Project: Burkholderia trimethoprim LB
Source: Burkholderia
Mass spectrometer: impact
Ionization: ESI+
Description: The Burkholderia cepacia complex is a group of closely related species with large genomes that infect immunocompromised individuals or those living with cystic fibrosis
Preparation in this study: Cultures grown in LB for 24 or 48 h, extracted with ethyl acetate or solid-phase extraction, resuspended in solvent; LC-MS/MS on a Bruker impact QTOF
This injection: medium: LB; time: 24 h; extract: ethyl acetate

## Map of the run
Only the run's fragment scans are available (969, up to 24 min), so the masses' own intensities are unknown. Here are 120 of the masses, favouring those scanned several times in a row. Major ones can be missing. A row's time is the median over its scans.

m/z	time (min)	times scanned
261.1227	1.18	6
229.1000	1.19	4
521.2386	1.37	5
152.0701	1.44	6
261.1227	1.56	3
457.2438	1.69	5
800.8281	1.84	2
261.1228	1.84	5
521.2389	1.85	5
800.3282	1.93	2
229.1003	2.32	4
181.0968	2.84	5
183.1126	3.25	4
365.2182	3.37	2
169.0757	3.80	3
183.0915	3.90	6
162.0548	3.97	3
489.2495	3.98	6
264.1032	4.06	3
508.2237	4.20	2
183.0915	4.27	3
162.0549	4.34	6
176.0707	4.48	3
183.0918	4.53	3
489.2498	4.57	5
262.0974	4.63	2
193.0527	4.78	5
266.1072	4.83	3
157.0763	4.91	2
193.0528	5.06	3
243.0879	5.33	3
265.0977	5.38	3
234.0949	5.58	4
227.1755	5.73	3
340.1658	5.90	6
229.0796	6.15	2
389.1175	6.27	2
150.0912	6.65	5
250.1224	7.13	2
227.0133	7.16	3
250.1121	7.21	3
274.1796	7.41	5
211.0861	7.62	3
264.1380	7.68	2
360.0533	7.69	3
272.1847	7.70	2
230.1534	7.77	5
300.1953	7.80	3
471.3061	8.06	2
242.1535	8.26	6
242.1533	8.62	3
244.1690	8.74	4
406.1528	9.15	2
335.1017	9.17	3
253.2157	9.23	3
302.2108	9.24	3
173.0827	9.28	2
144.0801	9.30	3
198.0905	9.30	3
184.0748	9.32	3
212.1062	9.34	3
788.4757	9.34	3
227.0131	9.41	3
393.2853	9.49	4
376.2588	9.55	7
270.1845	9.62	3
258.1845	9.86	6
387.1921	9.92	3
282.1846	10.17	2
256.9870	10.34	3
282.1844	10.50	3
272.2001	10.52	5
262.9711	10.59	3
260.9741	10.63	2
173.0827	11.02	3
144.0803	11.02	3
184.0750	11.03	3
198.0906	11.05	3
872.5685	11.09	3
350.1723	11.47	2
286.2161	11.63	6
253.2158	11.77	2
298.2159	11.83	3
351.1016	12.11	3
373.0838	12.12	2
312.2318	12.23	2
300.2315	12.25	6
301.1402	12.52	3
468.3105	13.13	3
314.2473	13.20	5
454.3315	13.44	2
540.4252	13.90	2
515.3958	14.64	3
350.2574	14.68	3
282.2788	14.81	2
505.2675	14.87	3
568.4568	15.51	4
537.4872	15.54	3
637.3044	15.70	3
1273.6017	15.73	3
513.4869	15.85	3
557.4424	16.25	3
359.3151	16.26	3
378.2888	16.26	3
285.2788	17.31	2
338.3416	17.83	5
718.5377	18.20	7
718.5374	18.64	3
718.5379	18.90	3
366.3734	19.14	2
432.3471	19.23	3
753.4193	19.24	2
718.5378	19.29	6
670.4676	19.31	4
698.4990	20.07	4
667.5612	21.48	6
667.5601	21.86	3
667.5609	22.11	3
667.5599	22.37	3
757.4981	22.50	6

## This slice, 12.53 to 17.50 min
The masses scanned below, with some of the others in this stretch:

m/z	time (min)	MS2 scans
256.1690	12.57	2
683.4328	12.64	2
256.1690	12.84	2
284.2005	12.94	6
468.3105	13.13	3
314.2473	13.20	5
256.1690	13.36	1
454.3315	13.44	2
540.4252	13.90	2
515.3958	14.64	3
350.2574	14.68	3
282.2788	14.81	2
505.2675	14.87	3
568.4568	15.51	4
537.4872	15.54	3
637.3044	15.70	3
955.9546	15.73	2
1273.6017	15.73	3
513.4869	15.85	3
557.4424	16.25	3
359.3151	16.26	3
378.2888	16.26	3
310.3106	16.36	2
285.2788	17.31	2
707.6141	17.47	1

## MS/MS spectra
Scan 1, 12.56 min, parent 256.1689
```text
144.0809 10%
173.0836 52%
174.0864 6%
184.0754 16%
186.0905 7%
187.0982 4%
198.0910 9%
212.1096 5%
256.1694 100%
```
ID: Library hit: 2-(2-Heptenyl)-3-methyl-4-quinolinol; C17H21NO; [M+H]+; CCCCC=CCc1[nH]c2ccccc2c(=O)c1C. (Organoheterocyclic compounds / Quinolines and derivatives).
Assigned peaks:
- m/z 144.0809 C10H10N+ (C7H12O lost)
- m/z 173.0836 C11H11NO+•
- m/z 184.0754 C12H10NO+ (C5H12 lost)
- m/z 186.0905 C12H12NO+ (C5H10 lost)
- m/z 198.0910 C13H12NO+ (C4H10 lost)
- m/z 256.1694 C17H22NO+ (precursor)

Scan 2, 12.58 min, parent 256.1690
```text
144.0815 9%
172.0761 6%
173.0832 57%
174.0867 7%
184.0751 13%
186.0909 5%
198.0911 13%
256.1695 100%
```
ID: Ion formula C17H22NO+; adduct and structure open. (p = 1.00). Likely class: Quinolines and derivatives.
Assigned peaks:
- m/z 172.0761 C11H10NO+ (C6H12 lost)
- m/z 173.0832 C11H11NO+•
- m/z 184.0751 C12H10NO+ (C5H12 lost)
- m/z 186.0909 C12H12NO+ (C5H10 lost)
- m/z 198.0911 C13H12NO+ (C4H10 lost)
- m/z 256.1695 C17H22NO+ (precursor)

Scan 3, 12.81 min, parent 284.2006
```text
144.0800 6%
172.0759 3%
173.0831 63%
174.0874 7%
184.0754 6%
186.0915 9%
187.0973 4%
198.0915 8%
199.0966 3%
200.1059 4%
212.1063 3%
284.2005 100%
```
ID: [M+H]+ of C19H25NO; best candidate, uncertain: 3-methyl-2-[(E)-non-2-enyl]-1H-quinolin-4-one, CCCCCCC=CCc1[nH]c2ccccc2c(=O)c1C. (p = 0.62). Likely class: Quinolines and derivatives.
Assigned peaks:
- m/z 144.0800 C10H10N+ (C9H16O lost)
- m/z 172.0759 C11H10NO+ (C8H16 lost)
- m/z 173.0831 C11H11NO+•
- m/z 184.0754 C12H10NO+ (C7H16 lost)
- m/z 186.0915 C12H12NO+ (C7H14 lost)
- m/z 198.0915 C13H12NO+ (C6H14 lost)
- m/z 200.1059 C13H14NO+ (C6H12 lost)
- m/z 212.1063 C14H14NO+ (C5H12 lost)
- m/z 284.2005 C19H26NO+ (precursor)
Ranked candidates for C19H25NO [M+H]+:
- 62% 3-methyl-2-[(E)-non-2-enyl]-1H-quinolin-4-one, CCCCCCC=CCc1[nH]c2ccccc2c(=O)c1C
- 6% 2-methyl-3-[(Z)-non-2-enyl]-1H-quinolin-4-one, CCCCCCC=CCc1c(C)[nH]c2ccccc2c1=O
- 32% other

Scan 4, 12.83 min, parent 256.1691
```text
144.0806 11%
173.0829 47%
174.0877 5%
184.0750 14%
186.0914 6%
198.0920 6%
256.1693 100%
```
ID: [M+H]+ of 2-(2-Heptenyl)-3-methyl-4-quinolinol (C17H21NO); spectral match. CCCCC=CCc1[nH]c2ccccc2c(=O)c1C. Belongs to Organoheterocyclic compounds / Quinolines and derivatives.
Assigned peaks:
- m/z 144.0806 C10H10N+ (C7H12O lost)
- m/z 173.0829 C11H11NO+•
- m/z 184.0750 C12H10NO+ (C5H12 lost)
- m/z 186.0914 C12H12NO+ (C5H10 lost)
- m/z 198.0920 C13H12NO+ (C4H10 lost)
- m/z 256.1693 C17H22NO+ (precursor)

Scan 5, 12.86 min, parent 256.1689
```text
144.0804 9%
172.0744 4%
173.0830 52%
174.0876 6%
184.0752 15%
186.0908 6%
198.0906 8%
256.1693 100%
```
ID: Level 2: 2-(2-Heptenyl)-3-methyl-4-quinolinol | C17H21NO | [M+H]+ | CCCCC=CCc1[nH]c2ccccc2c(=O)c1C. Class: Organoheterocyclic compounds / Quinolines and derivatives.
Assigned peaks:
- m/z 144.0804 C10H10N+ (C7H12O lost)
- m/z 172.0744 C11H10NO+ (C6H12 lost)
- m/z 173.0830 C11H11NO+•
- m/z 184.0752 C12H10NO+ (C5H12 lost)
- m/z 186.0908 C12H12NO+ (C5H10 lost)
- m/z 198.0906 C13H12NO+ (C4H10 lost)
- m/z 256.1693 C17H22NO+ (precursor)

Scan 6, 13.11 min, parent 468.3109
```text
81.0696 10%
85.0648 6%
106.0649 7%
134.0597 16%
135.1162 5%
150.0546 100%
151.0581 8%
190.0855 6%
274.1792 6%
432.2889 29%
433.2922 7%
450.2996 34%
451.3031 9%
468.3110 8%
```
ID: Ion formula C29H42NO4+; adduct and structure open. (p = 0.99). Likely class: Prenol lipids.
Assigned peaks:
- m/z 81.0696 C6H9+
- m/z 85.0648 C5H9O+
- m/z 106.0649 C7H8N+
- m/z 134.0597 C8H8NO+
- m/z 135.1162 C10H15+
- m/z 150.0546 C8H8NO2+
- m/z 190.0855 C11H12NO2+
- m/z 274.1792 C17H24NO2+ (C12H18O2 lost)
- m/z 432.2889 C29H38NO2+ (2 H2O lost)
- m/z 450.2996 C29H40NO3+ (H2O lost)
- m/z 468.3110 C29H42NO4+ (precursor)

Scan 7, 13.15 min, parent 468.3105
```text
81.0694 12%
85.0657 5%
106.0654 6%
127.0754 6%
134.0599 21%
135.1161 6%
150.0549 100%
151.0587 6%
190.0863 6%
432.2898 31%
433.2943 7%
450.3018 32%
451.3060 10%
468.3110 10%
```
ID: Ion C29H42NO4+, likely [M+H]+ of C29H41NO4; structure open. (p = 0.90). Likely class: Prenol lipids.
Assigned peaks:
- m/z 81.0694 C6H9+
- m/z 106.0654 C7H8N+
- m/z 127.0754 C7H11O2+
- m/z 134.0599 C8H8NO+
- m/z 135.1161 C10H15+
- m/z 150.0549 C8H8NO2+
- m/z 190.0863 C11H12NO2+
- m/z 432.2898 C29H38NO2+ (2 H2O lost)
- m/z 450.3018 C29H40NO3+ (H2O lost)
- m/z 468.3110 C29H42NO4+ (precursor)
Ranked candidates for C29H41NO4 [M+H]+:
- 48% Xanthomonic acid, CC(=CCCC(C)=CCc1cc(C(=O)O)ccc1N)CCC=C(C)CCC=C(C)CCC(=O)O
- 52% other

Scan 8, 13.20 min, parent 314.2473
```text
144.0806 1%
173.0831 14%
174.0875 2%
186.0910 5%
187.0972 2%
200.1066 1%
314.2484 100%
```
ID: [M+H]+ of C21H31NO; a weak lead is 3-methyl-2-undecyl-1H-quinolin-4-one, CCCCCCCCCCCc1[nH]c2ccccc2c(=O)c1C or something close to it. (p = 0.60). Likely class: Quinolines and derivatives.
Assigned peaks:
- m/z 144.0806 C10H10N+ (C11H22O lost)
- m/z 173.0831 C11H11NO+•
- m/z 186.0910 C12H12NO+ (C9H20 lost)
- m/z 200.1066 C13H14NO+ (C8H18 lost)
- m/z 314.2484 C21H32NO+ (precursor)

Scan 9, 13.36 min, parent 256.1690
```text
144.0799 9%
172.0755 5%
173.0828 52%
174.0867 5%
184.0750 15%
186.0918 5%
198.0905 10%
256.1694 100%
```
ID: C17H21NO, seen as [M+H]+. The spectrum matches 2-(2-Heptenyl)-3-methyl-4-quinolinol, c1cccc2[nH]c(CC=CCCCC)c(C)c(=O)c12 (MSI level 2). (Organoheterocyclic compounds > Quinolines and derivatives).
Assigned peaks:
- m/z 144.0799 C10H10N+ (C7H12O lost)
- m/z 172.0755 C11H10NO+ (C6H12 lost)
- m/z 173.0828 C11H11NO+•
- m/z 184.0750 C12H10NO+ (C5H12 lost)
- m/z 186.0918 C12H12NO+ (C5H10 lost)
- m/z 198.0905 C13H12NO+ (C4H10 lost)
- m/z 256.1694 C17H22NO+ (precursor)

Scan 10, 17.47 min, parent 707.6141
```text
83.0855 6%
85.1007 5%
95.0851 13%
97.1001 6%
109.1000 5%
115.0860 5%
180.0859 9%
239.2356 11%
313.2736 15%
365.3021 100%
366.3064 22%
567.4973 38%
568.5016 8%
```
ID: By mass alone: 115.0860 C5H11N2O+, 97.1001 C7H13+, 95.0851 C7H11+, 83.0855 C6H11+.

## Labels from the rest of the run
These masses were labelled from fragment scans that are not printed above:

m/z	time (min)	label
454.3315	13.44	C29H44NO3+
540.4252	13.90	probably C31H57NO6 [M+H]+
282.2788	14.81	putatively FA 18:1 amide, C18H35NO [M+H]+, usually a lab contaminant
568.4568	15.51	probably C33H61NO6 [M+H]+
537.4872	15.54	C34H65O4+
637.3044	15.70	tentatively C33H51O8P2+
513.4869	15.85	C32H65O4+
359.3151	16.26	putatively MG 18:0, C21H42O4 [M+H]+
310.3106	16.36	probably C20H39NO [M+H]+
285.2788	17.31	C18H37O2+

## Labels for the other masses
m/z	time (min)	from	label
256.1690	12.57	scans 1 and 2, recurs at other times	putatively 2-(2-Heptenyl)-3-methyl-4-quinolinol, C17H21NO [M+H]+ (perhaps background, or a peak's tail)
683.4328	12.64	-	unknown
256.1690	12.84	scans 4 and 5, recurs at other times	putatively 2-(2-Heptenyl)-3-methyl-4-quinolinol, C17H21NO [M+H]+ (perhaps background, or a peak's tail)
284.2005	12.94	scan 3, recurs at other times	tentatively 3-methyl-2-[(E)-non-2-enyl]-1H-quinolin-4-one, C19H25NO [M+H]+ (perhaps background, or a peak's tail)
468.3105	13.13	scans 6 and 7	probably C29H41NO4 [M+H]+
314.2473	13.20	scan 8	tentatively 3-methyl-2-undecyl-1H-quinolin-4-one or an isomer, C21H31NO [M+H]+
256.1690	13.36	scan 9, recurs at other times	putatively 2-(2-Heptenyl)-3-methyl-4-quinolinol, C17H21NO [M+H]+ (perhaps background, or a peak's tail)
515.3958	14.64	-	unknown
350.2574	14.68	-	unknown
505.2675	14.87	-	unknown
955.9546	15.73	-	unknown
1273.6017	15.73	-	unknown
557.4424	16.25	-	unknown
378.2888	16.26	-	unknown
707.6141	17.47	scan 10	unknown